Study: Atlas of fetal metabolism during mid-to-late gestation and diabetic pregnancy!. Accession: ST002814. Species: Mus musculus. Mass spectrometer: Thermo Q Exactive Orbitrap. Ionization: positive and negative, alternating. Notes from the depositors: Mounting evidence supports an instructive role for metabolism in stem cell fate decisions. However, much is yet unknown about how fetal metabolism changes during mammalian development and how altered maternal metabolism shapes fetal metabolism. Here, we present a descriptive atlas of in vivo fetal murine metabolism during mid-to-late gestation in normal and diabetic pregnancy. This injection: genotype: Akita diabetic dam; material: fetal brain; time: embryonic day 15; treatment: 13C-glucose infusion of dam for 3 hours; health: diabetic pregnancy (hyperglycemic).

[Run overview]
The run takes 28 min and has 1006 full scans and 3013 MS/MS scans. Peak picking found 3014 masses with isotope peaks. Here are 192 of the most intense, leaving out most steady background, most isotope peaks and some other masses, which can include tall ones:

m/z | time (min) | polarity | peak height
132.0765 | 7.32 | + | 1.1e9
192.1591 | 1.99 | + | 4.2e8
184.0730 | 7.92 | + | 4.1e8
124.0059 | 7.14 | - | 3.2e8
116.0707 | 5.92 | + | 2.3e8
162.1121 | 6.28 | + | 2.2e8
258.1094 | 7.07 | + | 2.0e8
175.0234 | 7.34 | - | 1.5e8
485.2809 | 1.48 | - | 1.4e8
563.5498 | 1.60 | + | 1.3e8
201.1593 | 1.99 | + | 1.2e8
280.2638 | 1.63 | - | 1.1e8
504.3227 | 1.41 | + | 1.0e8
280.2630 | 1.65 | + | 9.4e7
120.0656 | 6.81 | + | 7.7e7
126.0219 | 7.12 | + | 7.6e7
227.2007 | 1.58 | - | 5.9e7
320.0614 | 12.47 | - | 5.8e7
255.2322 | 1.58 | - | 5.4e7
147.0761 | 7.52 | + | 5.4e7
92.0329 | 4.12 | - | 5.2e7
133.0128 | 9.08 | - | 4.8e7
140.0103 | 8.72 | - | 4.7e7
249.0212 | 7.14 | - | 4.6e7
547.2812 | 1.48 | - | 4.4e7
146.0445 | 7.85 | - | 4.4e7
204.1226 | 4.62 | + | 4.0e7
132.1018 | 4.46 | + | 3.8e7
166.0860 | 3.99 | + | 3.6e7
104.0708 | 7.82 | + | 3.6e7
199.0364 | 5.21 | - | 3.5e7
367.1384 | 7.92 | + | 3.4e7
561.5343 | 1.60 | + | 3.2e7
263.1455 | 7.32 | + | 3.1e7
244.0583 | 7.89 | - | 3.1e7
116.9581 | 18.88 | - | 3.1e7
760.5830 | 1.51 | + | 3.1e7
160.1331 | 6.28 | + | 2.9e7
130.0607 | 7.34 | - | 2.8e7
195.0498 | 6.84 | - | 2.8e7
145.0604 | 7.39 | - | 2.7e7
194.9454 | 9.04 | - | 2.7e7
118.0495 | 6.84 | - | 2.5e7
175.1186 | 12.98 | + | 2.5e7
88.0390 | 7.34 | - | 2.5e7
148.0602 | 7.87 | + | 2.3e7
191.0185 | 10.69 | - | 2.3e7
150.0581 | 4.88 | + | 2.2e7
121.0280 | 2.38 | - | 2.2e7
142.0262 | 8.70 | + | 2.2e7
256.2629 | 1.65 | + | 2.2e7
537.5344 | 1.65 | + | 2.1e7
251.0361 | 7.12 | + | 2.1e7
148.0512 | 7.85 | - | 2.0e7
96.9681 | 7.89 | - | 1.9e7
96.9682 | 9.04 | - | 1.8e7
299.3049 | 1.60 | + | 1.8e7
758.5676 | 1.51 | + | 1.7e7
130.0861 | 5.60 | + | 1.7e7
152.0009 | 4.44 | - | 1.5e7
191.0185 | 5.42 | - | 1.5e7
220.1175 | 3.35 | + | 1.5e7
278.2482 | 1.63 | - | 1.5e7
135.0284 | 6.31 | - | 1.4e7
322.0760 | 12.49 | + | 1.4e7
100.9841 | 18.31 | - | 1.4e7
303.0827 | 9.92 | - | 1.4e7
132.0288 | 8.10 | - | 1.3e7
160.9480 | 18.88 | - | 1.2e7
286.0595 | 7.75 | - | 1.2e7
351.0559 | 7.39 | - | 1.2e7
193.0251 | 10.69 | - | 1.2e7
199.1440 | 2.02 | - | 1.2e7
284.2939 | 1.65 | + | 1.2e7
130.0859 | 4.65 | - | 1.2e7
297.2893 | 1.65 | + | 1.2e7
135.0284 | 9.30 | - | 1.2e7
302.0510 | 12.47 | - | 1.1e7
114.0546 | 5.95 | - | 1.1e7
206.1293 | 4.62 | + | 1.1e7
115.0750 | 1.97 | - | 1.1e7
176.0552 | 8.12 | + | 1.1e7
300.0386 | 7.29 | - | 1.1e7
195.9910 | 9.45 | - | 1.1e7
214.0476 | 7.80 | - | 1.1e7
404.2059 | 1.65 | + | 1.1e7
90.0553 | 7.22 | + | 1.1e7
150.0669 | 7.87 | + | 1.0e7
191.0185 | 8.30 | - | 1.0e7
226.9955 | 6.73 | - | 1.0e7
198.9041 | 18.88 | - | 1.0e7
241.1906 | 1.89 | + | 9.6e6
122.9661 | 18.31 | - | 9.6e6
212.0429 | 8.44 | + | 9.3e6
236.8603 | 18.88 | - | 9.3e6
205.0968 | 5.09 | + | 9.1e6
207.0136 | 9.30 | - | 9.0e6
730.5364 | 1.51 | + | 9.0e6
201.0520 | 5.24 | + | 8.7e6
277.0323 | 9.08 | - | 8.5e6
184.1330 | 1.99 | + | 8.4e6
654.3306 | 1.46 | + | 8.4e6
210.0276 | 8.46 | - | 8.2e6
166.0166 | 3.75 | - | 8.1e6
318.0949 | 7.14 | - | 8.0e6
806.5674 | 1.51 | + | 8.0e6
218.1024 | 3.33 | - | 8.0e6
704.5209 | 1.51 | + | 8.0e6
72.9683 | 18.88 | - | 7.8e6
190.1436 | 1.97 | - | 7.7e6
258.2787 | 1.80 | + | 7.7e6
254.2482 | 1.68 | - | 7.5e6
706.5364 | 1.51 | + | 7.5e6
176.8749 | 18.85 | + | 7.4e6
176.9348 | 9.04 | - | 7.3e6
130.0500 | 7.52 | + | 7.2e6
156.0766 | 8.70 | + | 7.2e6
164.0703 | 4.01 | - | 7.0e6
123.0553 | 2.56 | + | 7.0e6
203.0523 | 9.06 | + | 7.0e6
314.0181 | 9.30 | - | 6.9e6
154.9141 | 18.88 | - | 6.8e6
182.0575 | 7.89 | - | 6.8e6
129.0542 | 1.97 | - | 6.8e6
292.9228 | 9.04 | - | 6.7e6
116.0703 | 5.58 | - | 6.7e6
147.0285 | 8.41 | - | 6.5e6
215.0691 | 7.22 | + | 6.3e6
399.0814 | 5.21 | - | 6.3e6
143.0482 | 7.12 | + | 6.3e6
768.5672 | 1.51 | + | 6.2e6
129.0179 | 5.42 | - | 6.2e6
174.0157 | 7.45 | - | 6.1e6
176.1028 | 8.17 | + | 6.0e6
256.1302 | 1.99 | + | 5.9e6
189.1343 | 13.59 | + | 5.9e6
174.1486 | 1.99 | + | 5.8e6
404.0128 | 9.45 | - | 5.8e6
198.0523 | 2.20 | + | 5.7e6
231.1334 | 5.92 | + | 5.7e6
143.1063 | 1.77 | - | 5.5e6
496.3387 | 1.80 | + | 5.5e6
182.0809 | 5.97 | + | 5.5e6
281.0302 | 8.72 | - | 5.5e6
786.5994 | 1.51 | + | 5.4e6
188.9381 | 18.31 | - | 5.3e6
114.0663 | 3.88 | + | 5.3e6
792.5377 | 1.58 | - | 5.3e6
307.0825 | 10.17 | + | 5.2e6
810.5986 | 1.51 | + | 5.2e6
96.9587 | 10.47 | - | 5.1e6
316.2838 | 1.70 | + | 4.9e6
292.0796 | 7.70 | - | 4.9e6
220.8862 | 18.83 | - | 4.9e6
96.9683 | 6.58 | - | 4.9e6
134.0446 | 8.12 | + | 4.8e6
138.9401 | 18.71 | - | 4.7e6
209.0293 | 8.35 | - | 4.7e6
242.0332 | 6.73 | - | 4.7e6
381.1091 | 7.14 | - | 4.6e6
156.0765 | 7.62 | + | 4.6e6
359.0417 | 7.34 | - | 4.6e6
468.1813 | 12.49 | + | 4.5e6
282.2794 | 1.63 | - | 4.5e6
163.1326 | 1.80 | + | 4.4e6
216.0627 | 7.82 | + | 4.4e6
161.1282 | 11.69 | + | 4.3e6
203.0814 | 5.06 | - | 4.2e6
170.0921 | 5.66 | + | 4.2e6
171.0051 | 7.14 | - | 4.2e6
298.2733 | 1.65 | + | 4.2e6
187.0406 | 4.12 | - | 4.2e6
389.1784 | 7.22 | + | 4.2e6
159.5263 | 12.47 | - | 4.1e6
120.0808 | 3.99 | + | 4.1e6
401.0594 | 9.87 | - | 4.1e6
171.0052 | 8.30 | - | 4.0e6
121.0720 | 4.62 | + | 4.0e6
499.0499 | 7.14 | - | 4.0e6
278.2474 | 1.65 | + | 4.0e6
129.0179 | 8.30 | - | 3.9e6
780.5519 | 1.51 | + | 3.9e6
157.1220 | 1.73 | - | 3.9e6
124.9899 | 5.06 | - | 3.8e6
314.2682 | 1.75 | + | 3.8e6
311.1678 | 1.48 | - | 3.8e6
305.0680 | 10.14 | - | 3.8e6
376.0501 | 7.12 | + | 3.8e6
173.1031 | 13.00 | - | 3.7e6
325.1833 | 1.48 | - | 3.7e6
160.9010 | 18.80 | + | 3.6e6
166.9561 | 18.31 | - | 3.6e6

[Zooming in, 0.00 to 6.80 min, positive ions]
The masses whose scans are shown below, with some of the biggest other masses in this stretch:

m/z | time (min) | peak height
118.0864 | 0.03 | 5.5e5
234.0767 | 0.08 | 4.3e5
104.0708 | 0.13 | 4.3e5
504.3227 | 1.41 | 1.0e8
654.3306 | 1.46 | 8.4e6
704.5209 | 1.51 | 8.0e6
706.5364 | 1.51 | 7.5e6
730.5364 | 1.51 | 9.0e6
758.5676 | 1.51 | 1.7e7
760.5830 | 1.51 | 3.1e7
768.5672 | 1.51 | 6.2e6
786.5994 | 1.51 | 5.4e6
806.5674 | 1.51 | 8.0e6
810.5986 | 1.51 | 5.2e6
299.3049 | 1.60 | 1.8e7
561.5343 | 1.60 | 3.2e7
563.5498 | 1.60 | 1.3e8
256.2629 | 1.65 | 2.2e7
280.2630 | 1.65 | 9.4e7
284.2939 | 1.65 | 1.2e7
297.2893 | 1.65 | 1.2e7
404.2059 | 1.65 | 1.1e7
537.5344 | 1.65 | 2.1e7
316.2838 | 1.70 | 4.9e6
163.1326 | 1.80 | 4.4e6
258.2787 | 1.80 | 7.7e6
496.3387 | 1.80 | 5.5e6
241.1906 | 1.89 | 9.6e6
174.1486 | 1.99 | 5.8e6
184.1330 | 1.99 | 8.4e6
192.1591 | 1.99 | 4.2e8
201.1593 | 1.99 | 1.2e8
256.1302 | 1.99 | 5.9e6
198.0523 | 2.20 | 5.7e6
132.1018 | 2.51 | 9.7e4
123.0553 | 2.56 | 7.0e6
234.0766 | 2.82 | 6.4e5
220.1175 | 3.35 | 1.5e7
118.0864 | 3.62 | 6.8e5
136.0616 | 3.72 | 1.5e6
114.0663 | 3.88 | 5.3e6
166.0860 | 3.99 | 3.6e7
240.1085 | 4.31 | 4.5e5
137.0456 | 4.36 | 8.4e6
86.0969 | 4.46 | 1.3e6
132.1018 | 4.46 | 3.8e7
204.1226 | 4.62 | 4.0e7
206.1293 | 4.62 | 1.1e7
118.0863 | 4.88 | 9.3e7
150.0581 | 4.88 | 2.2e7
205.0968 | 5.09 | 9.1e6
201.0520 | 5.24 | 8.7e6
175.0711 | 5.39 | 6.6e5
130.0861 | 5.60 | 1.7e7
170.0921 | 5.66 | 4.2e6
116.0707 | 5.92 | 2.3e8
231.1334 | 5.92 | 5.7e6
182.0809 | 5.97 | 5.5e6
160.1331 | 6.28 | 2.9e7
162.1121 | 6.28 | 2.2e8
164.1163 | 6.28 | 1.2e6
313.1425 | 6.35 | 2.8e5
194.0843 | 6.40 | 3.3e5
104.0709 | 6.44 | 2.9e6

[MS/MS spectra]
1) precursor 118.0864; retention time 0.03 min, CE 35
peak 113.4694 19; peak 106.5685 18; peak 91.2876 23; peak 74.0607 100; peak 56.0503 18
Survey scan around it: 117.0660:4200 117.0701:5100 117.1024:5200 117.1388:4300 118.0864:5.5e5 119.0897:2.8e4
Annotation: Tentative composition C5H12NO2+. (p = 0.76)

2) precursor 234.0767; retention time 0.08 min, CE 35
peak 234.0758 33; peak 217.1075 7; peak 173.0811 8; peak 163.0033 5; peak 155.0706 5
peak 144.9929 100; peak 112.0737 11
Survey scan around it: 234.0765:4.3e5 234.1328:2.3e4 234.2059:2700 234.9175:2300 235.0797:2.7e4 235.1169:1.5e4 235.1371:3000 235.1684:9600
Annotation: Tentatively C[N+](C)(CCO)CCCS(=O)(=O)[O-] (C7H17NO4S, [M+Na]+). (p = 0.59).
Possible structures for C7H17NO4S [M+Na]+ (probability): C[N+](C)(CCO)CCCS(=O)(=O)[O-]: 0.59 | other: 0.41

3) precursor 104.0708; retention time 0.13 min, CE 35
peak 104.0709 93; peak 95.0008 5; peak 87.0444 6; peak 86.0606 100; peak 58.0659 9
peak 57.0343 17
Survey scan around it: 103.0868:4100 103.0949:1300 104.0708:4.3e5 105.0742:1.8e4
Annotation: [M+H]+ of C4H9NO2; a weak lead is 3-aminoisobutanoic acid, CC(CN)C(=O)O or something close to it. (p = 0.70).
Possible structures for C4H9NO2 [M+H]+ (probability): 3-aminoisobutanoic acid, CC(CN)C(=O)O: 0.40 | other: 0.60

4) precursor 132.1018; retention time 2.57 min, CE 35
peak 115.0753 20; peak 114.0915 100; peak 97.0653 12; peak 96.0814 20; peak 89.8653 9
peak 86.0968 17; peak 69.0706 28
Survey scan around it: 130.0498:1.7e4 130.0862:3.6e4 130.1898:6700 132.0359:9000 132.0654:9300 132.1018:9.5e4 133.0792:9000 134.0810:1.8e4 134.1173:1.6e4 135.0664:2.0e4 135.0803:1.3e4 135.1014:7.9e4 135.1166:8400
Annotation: Tentative: Aminocaproic acid (C6H13NO2, [M+H]+), NCCCCCC(=O)O, or a close isomer.

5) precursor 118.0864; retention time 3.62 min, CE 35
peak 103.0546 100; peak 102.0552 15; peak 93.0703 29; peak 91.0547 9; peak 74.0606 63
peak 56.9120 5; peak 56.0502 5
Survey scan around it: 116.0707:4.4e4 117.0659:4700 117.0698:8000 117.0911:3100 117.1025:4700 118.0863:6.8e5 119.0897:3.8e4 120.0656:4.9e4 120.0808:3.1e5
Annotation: Composition C5H12NO2+; not identified further. Much of the strong signal is not assigned to this ion.

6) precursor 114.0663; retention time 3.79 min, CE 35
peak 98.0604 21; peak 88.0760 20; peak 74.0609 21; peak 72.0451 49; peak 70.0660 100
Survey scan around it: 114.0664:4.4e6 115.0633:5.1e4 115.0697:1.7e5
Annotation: C4H8N3O+; most likely C4H7N3O as [M+H]+. No structure assigned.

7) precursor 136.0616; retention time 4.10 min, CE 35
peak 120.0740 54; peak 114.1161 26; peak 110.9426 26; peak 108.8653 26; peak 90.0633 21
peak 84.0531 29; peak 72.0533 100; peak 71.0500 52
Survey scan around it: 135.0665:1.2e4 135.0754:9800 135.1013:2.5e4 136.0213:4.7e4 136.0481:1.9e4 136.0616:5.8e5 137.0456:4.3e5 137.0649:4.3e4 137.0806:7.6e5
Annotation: Tentative composition C5H6N5+. A better scan would help confirm this. Much of the strong signal is not assigned to this ion.

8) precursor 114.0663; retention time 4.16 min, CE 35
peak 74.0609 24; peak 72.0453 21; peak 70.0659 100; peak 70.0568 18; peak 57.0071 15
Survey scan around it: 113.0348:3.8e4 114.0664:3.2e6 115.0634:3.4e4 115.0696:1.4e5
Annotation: Composition C4H8N3O+; not identified further. A better scan would help confirm this.

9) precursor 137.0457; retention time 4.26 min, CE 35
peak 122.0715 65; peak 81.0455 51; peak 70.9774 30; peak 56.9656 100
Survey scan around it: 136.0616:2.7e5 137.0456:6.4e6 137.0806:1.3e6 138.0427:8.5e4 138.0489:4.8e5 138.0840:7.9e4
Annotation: Tentative composition C5H5N4O+. Much of the strong signal is not assigned to this ion.

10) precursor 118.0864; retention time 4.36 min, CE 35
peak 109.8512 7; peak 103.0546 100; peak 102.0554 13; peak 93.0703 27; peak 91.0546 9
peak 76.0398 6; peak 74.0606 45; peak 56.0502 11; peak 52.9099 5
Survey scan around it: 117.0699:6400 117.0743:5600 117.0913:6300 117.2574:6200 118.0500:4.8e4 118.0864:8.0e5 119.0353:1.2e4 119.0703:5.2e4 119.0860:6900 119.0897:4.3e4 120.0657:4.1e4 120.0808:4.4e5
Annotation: Composition C5H12NO2+; not identified further. Much of the strong signal is not assigned to this ion.

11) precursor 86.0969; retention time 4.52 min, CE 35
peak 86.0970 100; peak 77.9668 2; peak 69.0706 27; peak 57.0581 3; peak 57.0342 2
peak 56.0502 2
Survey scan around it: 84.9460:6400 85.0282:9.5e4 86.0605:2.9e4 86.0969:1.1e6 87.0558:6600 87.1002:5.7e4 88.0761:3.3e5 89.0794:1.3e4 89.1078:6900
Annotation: Composition C5H12N+; not identified further. (p = 1.00)

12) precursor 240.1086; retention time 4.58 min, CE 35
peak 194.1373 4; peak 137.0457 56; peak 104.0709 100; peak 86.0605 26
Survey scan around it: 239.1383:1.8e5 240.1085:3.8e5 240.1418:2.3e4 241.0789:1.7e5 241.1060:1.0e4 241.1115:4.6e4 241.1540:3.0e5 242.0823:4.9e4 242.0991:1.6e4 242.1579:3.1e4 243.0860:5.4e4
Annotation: C9H14N5O3+; most likely C9H13N5O3 as [M+H]+. No structure assigned. (p = 0.96) Class: Imidazopyrimidines.

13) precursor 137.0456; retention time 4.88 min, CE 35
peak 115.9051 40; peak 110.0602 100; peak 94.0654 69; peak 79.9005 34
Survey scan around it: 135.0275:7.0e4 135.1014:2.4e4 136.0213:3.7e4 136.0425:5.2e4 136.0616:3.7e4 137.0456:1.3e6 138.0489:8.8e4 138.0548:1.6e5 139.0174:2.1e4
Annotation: Tentative composition C5H5N4O+. Much of the strong signal is not assigned to this ion.

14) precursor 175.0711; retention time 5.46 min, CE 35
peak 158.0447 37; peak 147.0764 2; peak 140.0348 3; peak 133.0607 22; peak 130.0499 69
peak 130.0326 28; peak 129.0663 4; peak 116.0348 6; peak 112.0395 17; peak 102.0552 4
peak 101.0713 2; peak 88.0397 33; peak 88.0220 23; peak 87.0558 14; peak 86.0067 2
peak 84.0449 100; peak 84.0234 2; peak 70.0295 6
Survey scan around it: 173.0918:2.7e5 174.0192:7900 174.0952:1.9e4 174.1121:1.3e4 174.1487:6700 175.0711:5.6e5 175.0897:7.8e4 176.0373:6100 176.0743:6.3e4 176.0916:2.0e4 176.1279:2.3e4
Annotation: Composition C6H11N2O4+; not identified further. (p = 1.00)

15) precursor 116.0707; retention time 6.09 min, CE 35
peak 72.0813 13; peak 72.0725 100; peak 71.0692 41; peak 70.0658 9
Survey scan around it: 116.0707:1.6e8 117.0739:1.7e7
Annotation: Tentative composition C5H10NO2+. Possibly formed in the source. Much of the strong signal is not assigned to this ion.

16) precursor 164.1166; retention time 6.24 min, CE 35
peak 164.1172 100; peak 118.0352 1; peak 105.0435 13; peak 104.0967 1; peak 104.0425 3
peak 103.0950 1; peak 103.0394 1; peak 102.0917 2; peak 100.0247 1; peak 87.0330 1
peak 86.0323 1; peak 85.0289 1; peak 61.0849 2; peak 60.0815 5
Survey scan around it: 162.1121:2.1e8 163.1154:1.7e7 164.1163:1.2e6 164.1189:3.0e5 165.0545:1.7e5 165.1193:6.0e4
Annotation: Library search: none. Formula: undetermined. Precursor loses C3H9N to 105.0435. By mass alone: 102.0917 C5H12NO+, 60.0815 C3H10N+.

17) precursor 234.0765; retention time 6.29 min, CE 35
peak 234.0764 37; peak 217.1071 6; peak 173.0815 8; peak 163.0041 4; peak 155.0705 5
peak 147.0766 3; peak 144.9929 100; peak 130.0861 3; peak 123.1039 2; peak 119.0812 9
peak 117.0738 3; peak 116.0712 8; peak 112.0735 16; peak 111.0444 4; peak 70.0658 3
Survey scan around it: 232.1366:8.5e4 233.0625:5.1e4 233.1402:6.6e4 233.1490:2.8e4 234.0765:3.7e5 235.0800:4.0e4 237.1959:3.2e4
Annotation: Tentatively C[N+](C)(CCO)CCCS(=O)(=O)[O-] (C7H17NO4S, [M+Na]+). (p = 0.57). Class: Organic sulfonic acids and derivatives.
Possible structures for C7H17NO4S [M+Na]+ (probability): C[N+](C)(CCO)CCCS(=O)(=O)[O-]: 0.57 | other: 0.43

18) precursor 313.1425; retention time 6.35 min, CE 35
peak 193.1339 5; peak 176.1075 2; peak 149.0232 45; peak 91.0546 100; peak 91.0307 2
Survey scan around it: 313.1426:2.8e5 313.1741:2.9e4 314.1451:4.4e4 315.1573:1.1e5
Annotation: [M+H]+ of C19H20O4; probably Benzyl butyl phthalate, CCCCOC(=O)c1ccccc1C(=O)OCc1ccccc1 or a near isomer. (p = 0.86)

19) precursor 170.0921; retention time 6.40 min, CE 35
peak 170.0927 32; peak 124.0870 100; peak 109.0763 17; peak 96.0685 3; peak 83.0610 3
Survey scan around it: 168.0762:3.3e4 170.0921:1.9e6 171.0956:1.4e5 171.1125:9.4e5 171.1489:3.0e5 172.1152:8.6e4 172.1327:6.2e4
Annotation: Likely 1-Methyl-L-histidine, Cn1cnc(CC(N)C(=O)O)c1 (C7H11N3O2, [M+H]+). (p = 0.79).
Possible structures for C7H11N3O2 [M+H]+ (probability): 1-Methyl-L-histidine, Cn1cnc(CC(N)C(=O)O)c1: 0.79 | 3-methylhistidine, Cn1cncc1CC(N)C(=O)O: 0.04 | other: 0.17

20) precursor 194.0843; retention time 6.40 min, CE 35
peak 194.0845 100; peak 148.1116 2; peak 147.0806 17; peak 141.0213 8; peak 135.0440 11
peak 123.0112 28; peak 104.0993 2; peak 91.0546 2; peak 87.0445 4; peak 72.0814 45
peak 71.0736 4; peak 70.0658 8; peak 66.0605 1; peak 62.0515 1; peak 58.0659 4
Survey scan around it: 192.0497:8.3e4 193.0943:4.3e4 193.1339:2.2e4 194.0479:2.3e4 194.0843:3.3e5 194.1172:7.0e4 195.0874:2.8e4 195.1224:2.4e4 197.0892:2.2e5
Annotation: Tentative composition C7H16NO3S+. (p = 0.77)

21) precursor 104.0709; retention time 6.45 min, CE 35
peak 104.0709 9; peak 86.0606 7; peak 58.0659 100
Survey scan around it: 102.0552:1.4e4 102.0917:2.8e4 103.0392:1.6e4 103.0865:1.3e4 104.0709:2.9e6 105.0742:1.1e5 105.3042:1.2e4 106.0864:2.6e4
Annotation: Likely 3-aminoisobutanoic acid, CC(CN)C(=O)O (C4H9NO2, [M+H]+). (p = 0.70).
Possible structures for C4H9NO2 [M+H]+ (probability): 3-aminoisobutanoic acid, CC(CN)C(=O)O: 0.70 | other: 0.30

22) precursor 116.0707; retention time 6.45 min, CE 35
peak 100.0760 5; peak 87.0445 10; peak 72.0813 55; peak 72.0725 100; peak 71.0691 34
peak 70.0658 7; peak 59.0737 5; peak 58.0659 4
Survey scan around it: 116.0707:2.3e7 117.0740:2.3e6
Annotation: C5H10NO2+; most likely C5H9NO2 as [M+H]+. No structure assigned. Much of the strong signal is not assigned to this ion.

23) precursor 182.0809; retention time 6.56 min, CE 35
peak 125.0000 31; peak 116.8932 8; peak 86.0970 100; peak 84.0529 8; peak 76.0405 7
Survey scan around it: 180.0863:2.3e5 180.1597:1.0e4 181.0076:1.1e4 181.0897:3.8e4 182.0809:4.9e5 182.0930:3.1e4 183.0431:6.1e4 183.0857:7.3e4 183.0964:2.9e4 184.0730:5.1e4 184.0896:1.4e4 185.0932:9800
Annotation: Tentative composition C9H12NO3+.

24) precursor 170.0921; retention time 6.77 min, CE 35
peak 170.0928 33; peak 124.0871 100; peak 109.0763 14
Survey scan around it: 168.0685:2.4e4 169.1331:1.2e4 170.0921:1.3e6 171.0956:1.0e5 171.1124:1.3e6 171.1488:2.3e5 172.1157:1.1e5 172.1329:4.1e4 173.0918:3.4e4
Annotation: Likely 1-Methyl-L-histidine, Cn1cnc(CC(N)C(=O)O)c1 (C7H11N3O2, [M+H]+). (p = 0.79). Class: Carboxylic acids and derivatives.
Possible structures for C7H11N3O2 [M+H]+ (probability): 1-Methyl-L-histidine, Cn1cnc(CC(N)C(=O)O)c1: 0.79 | 3-methylhistidine, Cn1cncc1CC(N)C(=O)O: 0.04 | other: 0.17

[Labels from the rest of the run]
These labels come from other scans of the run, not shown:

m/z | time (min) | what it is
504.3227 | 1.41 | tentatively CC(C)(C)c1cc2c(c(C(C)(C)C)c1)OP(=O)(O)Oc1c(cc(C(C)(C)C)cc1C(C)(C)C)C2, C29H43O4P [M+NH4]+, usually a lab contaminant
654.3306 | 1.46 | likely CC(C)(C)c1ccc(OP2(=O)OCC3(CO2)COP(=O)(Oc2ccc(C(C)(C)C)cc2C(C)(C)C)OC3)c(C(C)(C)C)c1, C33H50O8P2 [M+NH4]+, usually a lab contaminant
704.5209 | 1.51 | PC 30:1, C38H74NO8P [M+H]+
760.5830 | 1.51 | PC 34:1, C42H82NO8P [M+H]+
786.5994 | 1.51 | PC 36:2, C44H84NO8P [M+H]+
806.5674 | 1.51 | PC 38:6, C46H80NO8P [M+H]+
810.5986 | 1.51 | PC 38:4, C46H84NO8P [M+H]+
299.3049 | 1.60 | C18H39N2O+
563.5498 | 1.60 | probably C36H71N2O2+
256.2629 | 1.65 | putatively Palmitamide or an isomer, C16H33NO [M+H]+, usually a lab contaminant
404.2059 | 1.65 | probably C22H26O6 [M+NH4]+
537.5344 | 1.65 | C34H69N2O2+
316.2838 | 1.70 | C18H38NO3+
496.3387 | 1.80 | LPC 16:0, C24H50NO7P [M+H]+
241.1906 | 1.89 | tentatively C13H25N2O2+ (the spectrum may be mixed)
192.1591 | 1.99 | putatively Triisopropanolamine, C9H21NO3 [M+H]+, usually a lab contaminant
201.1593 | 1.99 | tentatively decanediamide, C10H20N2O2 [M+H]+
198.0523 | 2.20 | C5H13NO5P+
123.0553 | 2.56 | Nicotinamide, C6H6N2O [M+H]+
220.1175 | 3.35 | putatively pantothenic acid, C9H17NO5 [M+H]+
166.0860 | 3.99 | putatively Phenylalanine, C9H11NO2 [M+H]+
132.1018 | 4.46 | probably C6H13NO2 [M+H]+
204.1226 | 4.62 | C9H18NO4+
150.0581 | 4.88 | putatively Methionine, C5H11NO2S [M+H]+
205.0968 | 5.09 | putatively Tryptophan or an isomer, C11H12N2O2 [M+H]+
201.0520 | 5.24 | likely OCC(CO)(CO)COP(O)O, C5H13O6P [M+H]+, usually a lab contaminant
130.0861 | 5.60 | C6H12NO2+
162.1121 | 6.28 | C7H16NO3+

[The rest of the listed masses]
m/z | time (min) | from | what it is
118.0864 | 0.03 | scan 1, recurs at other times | tentatively C5H12NO2+ (perhaps background, or a peak's tail)
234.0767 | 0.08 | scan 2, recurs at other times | tentatively C[N+](C)(CCO)CCCS(=O)(=O)[O-], C7H17NO4S [M+Na]+, usually a lab contaminant (perhaps background, or a peak's tail)
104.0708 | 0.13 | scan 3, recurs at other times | tentatively 3-aminoisobutanoic acid or an isomer, C4H9NO2 [M+H]+ (perhaps background, or a peak's tail)
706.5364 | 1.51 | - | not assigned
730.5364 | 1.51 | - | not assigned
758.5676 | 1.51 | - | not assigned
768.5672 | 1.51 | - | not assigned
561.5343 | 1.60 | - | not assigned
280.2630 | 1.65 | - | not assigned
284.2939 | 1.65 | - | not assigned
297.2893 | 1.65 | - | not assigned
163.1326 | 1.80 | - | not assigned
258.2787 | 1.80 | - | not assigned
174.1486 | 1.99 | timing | probably [M+H-H2O]+ of the molecule that gives 192.1591 (putatively Triisopropanolamine), usually a lab contaminant
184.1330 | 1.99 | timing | probably [M+H-NH3]+ of the molecule that gives 201.1593 (tentatively decanediamide)
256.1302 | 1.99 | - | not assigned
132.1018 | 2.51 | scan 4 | tentatively Aminocaproic acid or an isomer, C6H13NO2 [M+H]+
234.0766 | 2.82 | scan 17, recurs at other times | tentatively C[N+](C)(CCO)CCCS(=O)(=O)[O-], C7H17NO4S [M+Na]+, usually a lab contaminant (perhaps background, or a peak's tail)
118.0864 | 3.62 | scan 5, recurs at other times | probably C5H12NO2+ (the spectrum may be mixed) (perhaps background, or a peak's tail)
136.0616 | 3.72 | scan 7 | tentatively C5H6N5+ (the spectrum may be mixed)
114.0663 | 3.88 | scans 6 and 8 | probably C4H7N3O [M+H]+
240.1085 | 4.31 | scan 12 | probably C9H13N5O3 [M+H]+
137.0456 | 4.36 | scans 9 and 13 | tentatively C5H5N4O+ (the spectrum may be mixed)
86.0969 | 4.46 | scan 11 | C5H12N+
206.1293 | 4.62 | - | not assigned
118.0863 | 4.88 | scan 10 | probably C5H12NO2+ (the spectrum may be mixed)
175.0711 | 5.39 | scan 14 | C6H11N2O4+
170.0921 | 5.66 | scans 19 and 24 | likely 1-Methyl-L-histidine, C7H11N3O2 [M+H]+
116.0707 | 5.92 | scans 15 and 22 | probably C5H9NO2 [M+H]+ (the spectrum may be mixed)
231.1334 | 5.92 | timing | probably [2M+H]+ of the molecule that gives 116.0707 (C5H9NO2)
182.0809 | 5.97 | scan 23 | tentatively C9H12NO3+
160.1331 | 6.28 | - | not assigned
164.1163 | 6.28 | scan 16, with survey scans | probably an isotope peak of 162.1121
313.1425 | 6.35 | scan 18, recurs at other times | likely Benzyl butyl phthalate or an isomer, C19H20O4 [M+H]+, usually a lab contaminant (perhaps background, or a peak's tail)
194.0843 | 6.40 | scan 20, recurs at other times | tentatively C7H16NO3S+ (perhaps background, or a peak's tail)
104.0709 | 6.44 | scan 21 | likely 3-aminoisobutanoic acid, C4H9NO2 [M+H]+

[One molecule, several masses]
- At 1.99 min, 2 masses probably come from one molecule, putatively Triisopropanolamine (C9H21NO3), usually a lab contaminant: 192.1591 [M+H]+ and 174.1486 [M+H-H2O]+.
- At 1.99 min, 2 masses probably come from one molecule, tentatively decanediamide (C10H20N2O2): 201.1593 [M+H]+ and 184.1330 [M+H-NH3]+.
- At 5.92 min, 2 masses probably come from one molecule, C5H9NO2: 116.0707 [M+H]+ and 231.1334 [2M+H]+.